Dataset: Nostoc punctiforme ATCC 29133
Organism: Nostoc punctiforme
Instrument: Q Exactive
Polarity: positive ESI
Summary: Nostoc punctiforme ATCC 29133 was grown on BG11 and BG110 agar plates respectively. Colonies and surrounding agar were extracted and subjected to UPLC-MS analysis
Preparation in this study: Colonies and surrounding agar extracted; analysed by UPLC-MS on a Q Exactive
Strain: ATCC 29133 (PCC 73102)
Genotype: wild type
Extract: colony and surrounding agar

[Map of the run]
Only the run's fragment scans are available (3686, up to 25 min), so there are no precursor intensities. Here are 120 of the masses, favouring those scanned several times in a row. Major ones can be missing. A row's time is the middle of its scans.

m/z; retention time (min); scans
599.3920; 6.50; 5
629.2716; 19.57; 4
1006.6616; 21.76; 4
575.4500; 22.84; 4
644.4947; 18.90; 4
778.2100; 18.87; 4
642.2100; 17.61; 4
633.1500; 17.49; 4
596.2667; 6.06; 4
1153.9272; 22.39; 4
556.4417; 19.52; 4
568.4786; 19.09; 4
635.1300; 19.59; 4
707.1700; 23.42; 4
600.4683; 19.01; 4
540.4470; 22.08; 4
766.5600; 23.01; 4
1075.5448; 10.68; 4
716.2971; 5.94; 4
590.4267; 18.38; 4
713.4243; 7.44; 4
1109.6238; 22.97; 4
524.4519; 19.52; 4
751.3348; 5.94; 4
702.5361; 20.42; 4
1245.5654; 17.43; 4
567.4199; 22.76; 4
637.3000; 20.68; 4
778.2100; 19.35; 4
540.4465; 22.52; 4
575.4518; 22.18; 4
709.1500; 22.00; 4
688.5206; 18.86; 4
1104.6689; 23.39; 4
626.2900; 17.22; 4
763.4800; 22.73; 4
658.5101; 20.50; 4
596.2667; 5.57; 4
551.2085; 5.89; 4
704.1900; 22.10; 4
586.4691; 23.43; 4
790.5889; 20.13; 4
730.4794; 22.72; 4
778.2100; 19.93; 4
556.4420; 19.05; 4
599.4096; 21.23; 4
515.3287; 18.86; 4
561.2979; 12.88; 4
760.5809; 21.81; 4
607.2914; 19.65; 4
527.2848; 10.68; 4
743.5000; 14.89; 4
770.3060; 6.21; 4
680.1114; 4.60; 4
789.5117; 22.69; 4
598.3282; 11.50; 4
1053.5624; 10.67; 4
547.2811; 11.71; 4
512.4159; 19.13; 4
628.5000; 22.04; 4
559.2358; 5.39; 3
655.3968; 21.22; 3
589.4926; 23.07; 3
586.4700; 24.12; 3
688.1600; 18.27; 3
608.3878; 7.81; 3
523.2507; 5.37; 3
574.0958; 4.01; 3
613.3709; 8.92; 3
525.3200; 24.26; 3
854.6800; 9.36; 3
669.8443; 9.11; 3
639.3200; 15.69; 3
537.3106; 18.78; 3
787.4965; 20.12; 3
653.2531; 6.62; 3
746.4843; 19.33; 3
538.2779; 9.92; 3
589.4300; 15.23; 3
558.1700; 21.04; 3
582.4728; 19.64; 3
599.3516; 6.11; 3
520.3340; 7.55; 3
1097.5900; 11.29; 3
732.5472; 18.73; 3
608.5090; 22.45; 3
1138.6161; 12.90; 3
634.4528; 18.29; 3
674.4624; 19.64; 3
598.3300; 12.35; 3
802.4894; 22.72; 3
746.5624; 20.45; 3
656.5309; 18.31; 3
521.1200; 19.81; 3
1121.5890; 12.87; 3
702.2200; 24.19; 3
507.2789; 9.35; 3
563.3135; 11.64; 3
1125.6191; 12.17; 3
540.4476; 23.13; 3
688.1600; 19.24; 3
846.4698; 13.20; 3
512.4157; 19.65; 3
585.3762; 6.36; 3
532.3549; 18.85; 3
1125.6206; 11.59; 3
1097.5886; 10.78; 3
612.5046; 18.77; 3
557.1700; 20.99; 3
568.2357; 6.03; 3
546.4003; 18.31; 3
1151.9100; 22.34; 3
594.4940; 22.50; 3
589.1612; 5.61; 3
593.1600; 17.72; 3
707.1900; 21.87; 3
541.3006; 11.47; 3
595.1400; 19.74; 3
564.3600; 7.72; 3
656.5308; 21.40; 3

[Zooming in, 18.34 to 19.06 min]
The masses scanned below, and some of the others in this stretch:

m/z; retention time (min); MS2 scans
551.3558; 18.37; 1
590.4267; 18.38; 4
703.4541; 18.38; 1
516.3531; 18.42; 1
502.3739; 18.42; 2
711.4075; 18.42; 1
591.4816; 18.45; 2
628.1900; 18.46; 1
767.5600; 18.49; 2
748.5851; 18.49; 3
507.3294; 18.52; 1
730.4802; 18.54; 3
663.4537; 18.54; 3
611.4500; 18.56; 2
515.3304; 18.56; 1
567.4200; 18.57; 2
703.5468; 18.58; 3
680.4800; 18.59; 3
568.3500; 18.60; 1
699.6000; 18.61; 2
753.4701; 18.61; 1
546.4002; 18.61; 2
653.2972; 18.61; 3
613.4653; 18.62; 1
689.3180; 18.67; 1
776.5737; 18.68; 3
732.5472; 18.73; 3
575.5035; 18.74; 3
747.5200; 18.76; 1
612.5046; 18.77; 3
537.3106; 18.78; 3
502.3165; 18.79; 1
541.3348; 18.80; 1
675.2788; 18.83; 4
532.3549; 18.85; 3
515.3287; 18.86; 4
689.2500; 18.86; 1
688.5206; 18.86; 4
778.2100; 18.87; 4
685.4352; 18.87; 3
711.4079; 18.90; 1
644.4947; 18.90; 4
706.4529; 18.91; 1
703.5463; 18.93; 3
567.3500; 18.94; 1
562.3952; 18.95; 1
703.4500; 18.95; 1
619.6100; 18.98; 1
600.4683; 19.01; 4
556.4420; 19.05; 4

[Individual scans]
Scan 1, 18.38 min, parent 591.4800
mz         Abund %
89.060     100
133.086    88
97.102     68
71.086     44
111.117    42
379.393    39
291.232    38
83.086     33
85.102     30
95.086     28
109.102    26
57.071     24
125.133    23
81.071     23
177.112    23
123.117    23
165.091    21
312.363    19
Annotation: Likely formula C33H66O8 ([M+H]+, ion C33H67O8+).
Assigned peaks:
  291.232: C19H31O2+
  165.091: C10H13O2+
  125.133: C9H17+
  123.117: C9H15+
  111.117: C8H15+
  109.102: C8H13+
  97.102: C7H13+
  95.086: C7H11+
  85.102: C6H13+
  83.086: C6H11+
  81.071: C6H9+
  71.086: C5H11+
  57.071: C4H9+

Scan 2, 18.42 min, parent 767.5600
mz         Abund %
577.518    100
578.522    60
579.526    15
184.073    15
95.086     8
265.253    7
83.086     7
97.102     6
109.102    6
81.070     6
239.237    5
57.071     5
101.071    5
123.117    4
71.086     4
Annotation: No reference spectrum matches. No confident formula. By mass alone: 109.102 C8H13+, 101.071 C4H9N2O+, 97.102 C7H13+, 95.086 C7H11+, 83.086 C6H11+, 81.070 C6H9+, 57.071 C4H9+.

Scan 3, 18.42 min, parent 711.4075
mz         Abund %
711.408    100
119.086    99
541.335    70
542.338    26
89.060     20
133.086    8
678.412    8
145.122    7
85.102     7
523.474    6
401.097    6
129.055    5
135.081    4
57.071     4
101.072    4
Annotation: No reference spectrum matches. Ranked ion formulas (unconfirmed): C36H59N2O12+ 0.13. By mass alone: 119.086 C9H11+, 89.060 C4H9O2+, 85.102 C6H13+.

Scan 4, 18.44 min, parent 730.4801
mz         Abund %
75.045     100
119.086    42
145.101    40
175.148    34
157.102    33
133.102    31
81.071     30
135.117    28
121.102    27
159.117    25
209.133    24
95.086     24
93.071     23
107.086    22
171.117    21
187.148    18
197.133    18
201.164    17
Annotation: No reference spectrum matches. Ranked ion formulas (unconfirmed): C42H69NO7P+ 0.23. By mass alone: 171.117 C13H15+, 159.117 C12H15+, 157.102 C12H13+, 145.101 C11H13+, 135.117 C10H15+, 133.102 C10H13+, 121.102 C9H13+, 119.086 C9H11+, 107.086 C8H11+, 95.086 C7H11+, 93.071 C7H9+, 81.071 C6H9+, 75.045 C3H7O2+.

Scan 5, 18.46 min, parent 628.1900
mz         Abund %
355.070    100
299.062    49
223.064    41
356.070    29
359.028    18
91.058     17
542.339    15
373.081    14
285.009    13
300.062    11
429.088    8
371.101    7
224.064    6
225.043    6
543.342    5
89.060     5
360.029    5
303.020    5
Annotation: Likely siloxane background ion.

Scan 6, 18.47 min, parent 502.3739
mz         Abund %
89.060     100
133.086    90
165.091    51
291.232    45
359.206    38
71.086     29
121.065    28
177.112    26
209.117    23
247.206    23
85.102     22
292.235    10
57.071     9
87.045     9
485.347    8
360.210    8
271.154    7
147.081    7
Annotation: Likely formula C27H48O7 ([M+NH4]+, ion C27H52NO7+).
Assigned peaks:
  485.347: C27H49O7+
  359.206: C18H31O7+
  271.154: C14H23O5+
  247.206: C17H27O+
  209.117: C12H17O3+
  165.091: C10H13O2+
  147.081: C10H11O+
  121.065: C8H9O+
  87.045: C4H7O2+
  85.102: C6H13+
  71.086: C5H11+
  57.071: C4H9+
Candidates for C27H48O7 [M+NH4]+, with the chance of each:
  CCCCCCC(C)(C)c1ccc(OCCOCCOCCOCCOCCOCCO)cc1 (21%)
  CCCCCCCCCc1ccc(OCCOCCOCCOCCOCCOCCO)cc1 (14%)
  none of these (65%)

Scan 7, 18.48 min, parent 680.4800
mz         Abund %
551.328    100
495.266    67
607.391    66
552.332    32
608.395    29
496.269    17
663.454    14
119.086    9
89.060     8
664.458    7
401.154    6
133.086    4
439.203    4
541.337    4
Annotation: [M+NH4]+ of C42H63O4P, probably Tris(2,4-di-tert-butylphenyl)phosphate, CC(C)(C)c1ccc(OP(=O)(Oc2ccc(C(C)(C)C)cc2C(C)(C)C)Oc2ccc(C(C)(C)C)cc2C(C)(C)C)c(C(C)(C)C)c1. Likely class: Organic phosphoric acids and derivatives.
Assigned peaks:
  663.454: C42H64O4P+
  607.391: C38H56O4P+
  551.328: C34H48O4P+
  495.266: C30H40O4P+
  439.203: C26H32O4P+
  119.086: C9H11+
Candidates for C42H63O4P [M+NH4]+, with the chance of each:
  Tris(2,4-di-tert-butylphenyl)phosphate, CC(C)(C)c1ccc(OP(=O)(Oc2ccc(C(C)(C)C)cc2C(C)(C)C)Oc2ccc(C(C)(C)C)cc2C(C)(C)C)c(C(C)(C)C)c1 (79%)
  none of these (21%)

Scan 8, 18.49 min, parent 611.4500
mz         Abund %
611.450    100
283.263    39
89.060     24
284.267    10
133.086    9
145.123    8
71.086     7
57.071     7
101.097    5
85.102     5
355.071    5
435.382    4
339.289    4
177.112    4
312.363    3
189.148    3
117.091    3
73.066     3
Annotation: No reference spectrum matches. No confident formula. By mass alone: 101.097 C6H13O+, 89.060 C4H9O2+, 85.102 C6H13+, 73.066 C4H9O+, 71.086 C5H11+, 57.071 C4H9+.

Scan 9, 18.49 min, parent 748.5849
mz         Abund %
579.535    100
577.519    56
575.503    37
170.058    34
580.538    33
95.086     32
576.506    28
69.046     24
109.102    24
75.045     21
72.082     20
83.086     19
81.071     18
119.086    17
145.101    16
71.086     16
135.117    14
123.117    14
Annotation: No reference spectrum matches. No confident formula. By mass alone: 145.101 C11H13+, 135.117 C10H15+, 123.117 C9H15+, 119.086 C9H11+, 109.102 C8H13+, 95.086 C7H11+, 83.086 C6H11+, 81.071 C6H9+, 75.045 C3H7O2+, 72.082 C4H10N+, 71.086 C5H11+, 69.046 C3H5N2+.

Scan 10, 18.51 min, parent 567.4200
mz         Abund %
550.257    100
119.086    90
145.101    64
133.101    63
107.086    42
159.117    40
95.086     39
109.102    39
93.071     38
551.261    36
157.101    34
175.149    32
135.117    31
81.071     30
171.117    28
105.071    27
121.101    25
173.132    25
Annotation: Likely formula C40H54O2 ([M+H]+, ion C40H55O2+).
Assigned peaks:
  175.149: C13H19+
  171.117: C13H15+
  159.117: C12H15+
  157.101: C12H13+
  145.101: C11H13+
  135.117: C10H15+
  133.101: C10H13+
  121.101: C9H13+
  119.086: C9H11+
  109.102: C8H13+
  107.086: C8H11+
  105.071: C8H9+
  95.086: C7H11+
  93.071: C7H9+
  81.071: C6H9+

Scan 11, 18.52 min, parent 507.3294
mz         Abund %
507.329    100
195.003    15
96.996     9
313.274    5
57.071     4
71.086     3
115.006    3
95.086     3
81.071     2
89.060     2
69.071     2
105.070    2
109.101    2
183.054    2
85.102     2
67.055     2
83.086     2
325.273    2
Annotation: Likely formula C27H48O7 ([M+Na]+, ion C27H48NaO7+). This ion alone may not settle the call.
Assigned peaks:
  507.329: C27H48NaO7+ precursor
  325.273: C18H38NaO3+
  313.274: C19H37O3+
  109.101: C8H13+
  105.070: C8H9+
  95.086: C7H11+
  85.102: C6H13+
  83.086: C6H11+
  81.071: C6H9+
  71.086: C5H11+
  69.071: C5H9+
  67.055: C5H7+
  57.071: C4H9+

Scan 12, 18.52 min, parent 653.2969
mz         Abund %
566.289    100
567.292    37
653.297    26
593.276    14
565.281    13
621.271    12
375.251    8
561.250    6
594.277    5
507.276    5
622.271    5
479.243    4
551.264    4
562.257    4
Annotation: Likely formula C37H40N4O7 ([M+H]+, ion C37H41N4O7+).

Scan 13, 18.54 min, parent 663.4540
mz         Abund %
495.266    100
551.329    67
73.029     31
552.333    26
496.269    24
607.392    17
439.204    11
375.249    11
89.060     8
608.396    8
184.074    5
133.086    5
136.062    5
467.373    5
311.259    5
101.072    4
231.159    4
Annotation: Composition C42H64O4P+; not identified further.
Assigned peaks:
  607.392: C38H56O4P+
  551.329: C34H48O4P+
  495.266: C30H40O4P+
  439.204: C26H32O4P+

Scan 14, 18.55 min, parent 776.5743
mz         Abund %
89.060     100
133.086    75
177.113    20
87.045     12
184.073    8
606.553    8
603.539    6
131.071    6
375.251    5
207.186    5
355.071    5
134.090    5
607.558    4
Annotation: Ion formula probably C38H82NO14+.
Assigned peaks:
  177.113: C8H17O4+
  133.086: C6H13O3+
  131.071: C6H11O3+
  89.060: C4H9O2+
  87.045: C4H7O2+
Candidates for C38H78O14 [M+NH4]+, with the chance of each:
  CCCCCCCCCCCCOCCOCCOCCOCCOCCOCCOCCOCCOCCOCCOCCOCCOCCO (42%)
  none of these (58%)

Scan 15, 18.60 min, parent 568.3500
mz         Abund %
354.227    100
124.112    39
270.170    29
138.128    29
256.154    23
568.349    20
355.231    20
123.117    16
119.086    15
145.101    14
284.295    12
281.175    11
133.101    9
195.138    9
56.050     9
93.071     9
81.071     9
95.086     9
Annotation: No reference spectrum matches. Ranked ion formulas (unconfirmed): C30H50NO9+ 0.57. Under C30H50NO9+: fragment formulas: 354.227 C19H32NO5+, 281.175 C16H25O4+, 270.170 C14H24NO4+, 256.154 C13H22NO4+, 195.138 C12H19O2+, 145.101 C11H13+, 138.128 C9H16N+, 133.101 C10H13+, 124.112 C8H14N+, 123.117 C9H15+, 119.086 C9H11+, 95.086 C7H11+, 93.071 C7H9+, 81.071 C6H9+, 56.050 C3H6N+.

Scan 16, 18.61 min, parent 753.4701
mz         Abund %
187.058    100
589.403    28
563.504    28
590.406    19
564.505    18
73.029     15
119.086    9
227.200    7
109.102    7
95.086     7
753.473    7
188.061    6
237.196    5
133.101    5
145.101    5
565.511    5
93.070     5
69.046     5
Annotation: Likely formula C46H66O7 ([M+Na]+, ion C46H66NaO7+).
Assigned peaks:
  753.473: C46H66NaO7+ precursor
  589.403: C40H54NaO2+
  187.058: C6H12NaO5+
  145.101: C11H13+
  133.101: C10H13+
  119.086: C9H11+
  109.102: C8H13+
  95.086: C7H11+
  93.070: C7H9+
  73.029: C3H5O2+

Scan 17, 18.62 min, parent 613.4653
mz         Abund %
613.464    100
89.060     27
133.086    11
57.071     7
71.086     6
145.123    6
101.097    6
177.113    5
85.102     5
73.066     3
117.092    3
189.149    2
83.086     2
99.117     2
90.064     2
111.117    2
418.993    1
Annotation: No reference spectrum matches. Ranked ion formulas (unconfirmed): C35H65O8+ 0.27. By mass alone: 117.092 C6H13O2+, 111.117 C8H15+, 101.097 C6H13O+, 99.117 C7H15+, 89.060 C4H9O2+, 85.102 C6H13+, 83.086 C6H11+, 73.066 C4H9O+, 71.086 C5H11+, 57.071 C4H9+.

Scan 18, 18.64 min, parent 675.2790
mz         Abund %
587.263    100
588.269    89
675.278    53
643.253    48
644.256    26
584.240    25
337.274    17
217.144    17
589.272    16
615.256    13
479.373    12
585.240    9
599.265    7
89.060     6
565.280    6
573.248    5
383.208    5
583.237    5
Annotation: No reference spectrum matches. No confident formula. Precursor loses CH4O to 643.253. By mass alone: 89.060 C4H9O2+.

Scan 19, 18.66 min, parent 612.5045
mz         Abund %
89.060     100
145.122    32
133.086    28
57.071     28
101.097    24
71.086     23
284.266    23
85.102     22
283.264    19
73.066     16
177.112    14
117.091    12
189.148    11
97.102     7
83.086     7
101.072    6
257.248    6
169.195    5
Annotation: [M+NH4]+ of C32H66O9; a weak lead is CCCCCCCCCCCCOCCOCCOCCOCCOCCOCCOCCOCCOCCCC or something close to it.
Assigned peaks:
  283.264: C18H35O2+
  257.248: C16H33O2+
  189.148: C10H21O3+
  169.195: C12H25+
  145.122: C8H17O2+
  117.091: C6H13O2+
  101.097: C6H13O+
  97.102: C7H13+
  85.102: C6H13+
  83.086: C6H11+
  73.066: C4H9O+
  71.086: C5H11+
  57.071: C4H9+

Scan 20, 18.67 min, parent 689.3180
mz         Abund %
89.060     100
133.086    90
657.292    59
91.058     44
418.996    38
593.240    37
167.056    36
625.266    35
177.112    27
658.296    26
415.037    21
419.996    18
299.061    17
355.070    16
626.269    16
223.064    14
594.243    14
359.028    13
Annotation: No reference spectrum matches. No confident formula. Precursor loses CH4O to 657.292. By mass alone: 89.060 C4H9O2+.

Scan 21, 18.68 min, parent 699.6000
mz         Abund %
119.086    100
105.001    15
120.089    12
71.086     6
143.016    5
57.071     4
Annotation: Ion formula probably C42H83O5S+.
Assigned peaks:
  143.016: C6H7O2S+
  119.086: C9H11+
  105.001: C3H5O2S+
  71.086: C5H11+
  57.071: C4H9+
Candidates for C42H82O5S [M+H]+, with the chance of each:
  octadecyl 3-(3-octadecoxy-3-oxopropyl)sulfinylpropanoate, CCCCCCCCCCCCCCCCCCOC(=O)CCS(=O)CCC(=O)OCCCCCCCCCCCCCCCCCC (9%)
  CCCCCCCCCCCCCCCCCCOC(=O)CCSCCC(=O)OCCCCCCCCCCCCCCCCCCO (in silico) (5%)
  none of these (86%)

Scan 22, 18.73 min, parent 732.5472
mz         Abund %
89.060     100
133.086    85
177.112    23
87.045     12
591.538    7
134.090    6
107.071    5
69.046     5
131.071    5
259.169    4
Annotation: [M+NH4]+ of C36H74O13; a weak lead is CCCCCCCCCCCCOCCOCCOCCOCCOCCOCCOCCOCCOCCOCCOCCOCCO or something close to it. Likely class: Organooxygen compounds.
Assigned peaks:
  259.169: C17H23O2+
  177.112: C8H17O4+
  133.086: C6H13O3+
  131.071: C6H11O3+
  107.071: C4H11O3+
  89.060: C4H9O2+
  87.045: C4H7O2+

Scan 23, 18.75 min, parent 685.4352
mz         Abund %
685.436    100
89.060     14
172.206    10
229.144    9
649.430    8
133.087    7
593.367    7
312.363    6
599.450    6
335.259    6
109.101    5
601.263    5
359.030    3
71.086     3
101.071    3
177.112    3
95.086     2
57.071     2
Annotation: Composition C42H63NaO4P+; not identified further. This ion alone may not settle the call.

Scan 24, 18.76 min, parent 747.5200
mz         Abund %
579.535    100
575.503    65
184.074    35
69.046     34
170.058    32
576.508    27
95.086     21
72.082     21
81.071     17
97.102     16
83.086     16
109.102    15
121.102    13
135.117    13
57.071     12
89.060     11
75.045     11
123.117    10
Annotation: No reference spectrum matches. No confident formula. By mass alone: 135.117 C10H15+, 123.117 C9H15+, 121.102 C9H13+, 109.102 C8H13+, 97.102 C7H13+, 95.086 C7H11+, 89.060 C4H9O2+, 83.086 C6H11+, 81.071 C6H9+, 75.045 C3H7O2+, 72.082 C4H10N+, 69.046 C3H5N2+, 57.071 C4H9+.

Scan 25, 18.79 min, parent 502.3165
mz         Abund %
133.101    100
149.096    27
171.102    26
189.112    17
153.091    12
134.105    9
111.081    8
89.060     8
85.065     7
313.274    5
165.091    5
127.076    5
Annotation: [M+NH4]+ of C29H40O6, probably CCCc1ccc(C2OC(C(O)CO)C3OC(c4ccc(CCC)cc4)OC(CCC)C3O2)cc1. Likely class: Benzene and substituted derivatives.
Assigned peaks:
  313.274: C19H37O3+
  189.112: C9H17O4+
  171.102: C9H15O3+
  165.091: C10H13O2+
  153.091: C9H13O2+
  149.096: C10H13O+
  133.101: C10H13+
  127.076: C7H11O2+
  111.081: C7H11O+
  85.065: C5H9O+
Candidates for C29H40O6 [M+NH4]+, with the chance of each:
  CCCc1ccc(C2OC(C(O)CO)C3OC(c4ccc(CCC)cc4)OC(CCC)C3O2)cc1 (79%)
  none of these (21%)

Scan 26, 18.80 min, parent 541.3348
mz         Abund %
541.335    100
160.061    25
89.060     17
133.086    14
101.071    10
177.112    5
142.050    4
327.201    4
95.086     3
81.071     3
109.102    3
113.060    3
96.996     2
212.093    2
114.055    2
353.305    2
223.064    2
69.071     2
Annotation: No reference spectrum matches. No confident formula. By mass alone: 142.050 C6H8NO3+, 114.055 C5H8NO2+, 109.102 C8H13+, 101.071 C4H9N2O+, 95.086 C7H11+, 89.060 C4H9O2+, 81.071 C6H9+, 69.071 C5H9+.

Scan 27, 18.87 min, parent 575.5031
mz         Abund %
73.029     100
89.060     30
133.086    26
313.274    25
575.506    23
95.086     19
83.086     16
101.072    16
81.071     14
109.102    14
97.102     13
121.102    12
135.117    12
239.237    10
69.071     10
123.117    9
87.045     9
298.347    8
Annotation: Ion formula probably C37H67O4+.
Assigned peaks:
  575.506: C37H67O4+ precursor
  313.274: C19H37O3+
  239.237: C16H31O+
  135.117: C10H15+
  123.117: C9H15+
  121.102: C9H13+
  109.102: C8H13+
  97.102: C7H13+
  95.086: C7H11+
  87.045: C4H7O2+
  83.086: C6H11+
  81.071: C6H9+
  73.029: C3H5O2+
  69.071: C5H9+

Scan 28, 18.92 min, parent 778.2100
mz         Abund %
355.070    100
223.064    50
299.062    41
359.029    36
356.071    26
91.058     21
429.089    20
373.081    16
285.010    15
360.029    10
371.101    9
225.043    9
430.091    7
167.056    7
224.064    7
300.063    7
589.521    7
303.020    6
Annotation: Likely siloxane background ion.

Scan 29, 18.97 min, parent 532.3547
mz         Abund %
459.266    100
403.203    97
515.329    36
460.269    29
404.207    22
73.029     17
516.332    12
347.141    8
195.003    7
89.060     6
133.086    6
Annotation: Ion formula probably C31H51NO4P+. This ion alone may not settle the call.
Assigned peaks:
  515.329: C31H48O4P+
  459.266: C27H40O4P+
  403.203: C23H32O4P+
  347.141: C19H24O4P+

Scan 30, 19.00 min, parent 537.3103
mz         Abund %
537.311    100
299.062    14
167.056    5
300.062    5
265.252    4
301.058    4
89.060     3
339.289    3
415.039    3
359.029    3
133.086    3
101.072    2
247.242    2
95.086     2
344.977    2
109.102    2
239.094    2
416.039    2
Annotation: Ion formula probably C31H47NaO4P+. This ion alone may not settle the call.

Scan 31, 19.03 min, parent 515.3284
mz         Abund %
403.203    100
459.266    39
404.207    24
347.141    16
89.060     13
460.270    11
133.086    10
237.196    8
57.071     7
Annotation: Likely formula C31H47O4P ([M+H]+, ion C31H48O4P+).
Assigned peaks:
  459.266: C27H40O4P+
  403.203: C23H32O4P+
  347.141: C19H24O4P+
  57.071: C4H9+

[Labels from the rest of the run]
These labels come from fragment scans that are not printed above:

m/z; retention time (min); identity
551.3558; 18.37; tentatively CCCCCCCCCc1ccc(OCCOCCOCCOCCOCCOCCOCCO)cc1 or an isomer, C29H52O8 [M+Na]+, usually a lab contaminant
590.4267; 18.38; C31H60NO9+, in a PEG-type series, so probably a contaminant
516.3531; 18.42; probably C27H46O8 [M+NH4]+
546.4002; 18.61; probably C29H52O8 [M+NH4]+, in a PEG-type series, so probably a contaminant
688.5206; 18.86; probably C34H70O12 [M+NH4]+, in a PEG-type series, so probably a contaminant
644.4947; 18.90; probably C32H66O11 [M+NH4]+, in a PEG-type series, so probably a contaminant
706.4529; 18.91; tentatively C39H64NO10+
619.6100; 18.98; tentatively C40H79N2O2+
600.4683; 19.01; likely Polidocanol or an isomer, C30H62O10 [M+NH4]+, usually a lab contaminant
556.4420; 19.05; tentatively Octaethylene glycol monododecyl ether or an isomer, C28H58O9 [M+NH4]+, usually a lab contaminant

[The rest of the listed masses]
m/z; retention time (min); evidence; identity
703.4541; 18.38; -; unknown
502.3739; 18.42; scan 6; probably C27H48O7 [M+NH4]+, in a PEG-type series, so probably a contaminant
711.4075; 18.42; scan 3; unknown
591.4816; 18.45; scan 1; probably C33H66O8 [M+H]+
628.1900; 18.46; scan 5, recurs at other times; probably a siloxane background ion (perhaps background, or a peak's tail)
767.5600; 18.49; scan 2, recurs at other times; unknown (perhaps background, or a peak's tail)
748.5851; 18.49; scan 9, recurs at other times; unknown (perhaps background, or a peak's tail)
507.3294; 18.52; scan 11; probably C27H48O7 [M+Na]+
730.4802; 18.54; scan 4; unknown
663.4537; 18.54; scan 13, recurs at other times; C42H64O4P+ (perhaps background, or a peak's tail)
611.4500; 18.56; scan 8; unknown
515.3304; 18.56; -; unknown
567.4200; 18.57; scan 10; probably C40H54O2 [M+H]+
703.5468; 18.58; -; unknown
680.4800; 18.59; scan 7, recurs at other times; likely Tris(2,4-di-tert-butylphenyl)phosphate, C42H63O4P [M+NH4]+, usually a lab contaminant (perhaps background, or a peak's tail)
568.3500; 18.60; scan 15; unknown
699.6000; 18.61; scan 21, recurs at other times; tentatively C42H83O5S+ (perhaps background, or a peak's tail)
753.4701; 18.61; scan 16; probably C46H66O7 [M+Na]+
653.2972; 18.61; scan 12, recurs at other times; probably C37H40N4O7 [M+H]+ (perhaps background, or a peak's tail)
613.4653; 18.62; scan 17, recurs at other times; unknown (perhaps background, or a peak's tail)
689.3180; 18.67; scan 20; unknown
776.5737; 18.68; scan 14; tentatively C38H82NO14+, in a PEG-type series, so probably a contaminant
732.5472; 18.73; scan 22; tentatively CCCCCCCCCCCCOCCOCCOCCOCCOCCOCCOCCOCCOCCOCCOCCOCCO or an isomer, C36H74O13 [M+NH4]+, usually a lab contaminant
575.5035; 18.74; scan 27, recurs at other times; tentatively C37H67O4+ (perhaps background, or a peak's tail)
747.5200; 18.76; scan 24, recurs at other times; unknown (perhaps background, or a peak's tail)
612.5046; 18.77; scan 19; tentatively CCCCCCCCCCCCOCCOCCOCCOCCOCCOCCOCCOCCOCCCC or an isomer, C32H66O9 [M+NH4]+, usually a lab contaminant
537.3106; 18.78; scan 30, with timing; probably [M+Na]+ of the molecule that gives 515.3287 (C31H47O4P)
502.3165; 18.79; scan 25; likely CCCc1ccc(C2OC(C(O)CO)C3OC(c4ccc(CCC)cc4)OC(CCC)C3O2)cc1, C29H40O6 [M+NH4]+
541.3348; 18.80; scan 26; unknown
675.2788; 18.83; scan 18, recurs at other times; unknown (perhaps background, or a peak's tail)
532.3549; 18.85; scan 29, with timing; probably [M+NH4]+ of the molecule that gives 515.3287 (C31H47O4P)
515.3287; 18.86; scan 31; probably C31H47O4P [M+H]+
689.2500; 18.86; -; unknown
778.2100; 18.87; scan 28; probably a siloxane background ion
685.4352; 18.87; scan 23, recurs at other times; probably C42H63NaO4P+ (perhaps background, or a peak's tail)
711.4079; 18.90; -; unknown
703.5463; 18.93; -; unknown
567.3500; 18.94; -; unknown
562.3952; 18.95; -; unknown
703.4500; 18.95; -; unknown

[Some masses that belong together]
- At 18.86 min, 3 masses probably come from one molecule, C31H47O4P: 515.3287 [M+H]+, 537.3106 [M+Na]+ and 532.3549 [M+NH4]+.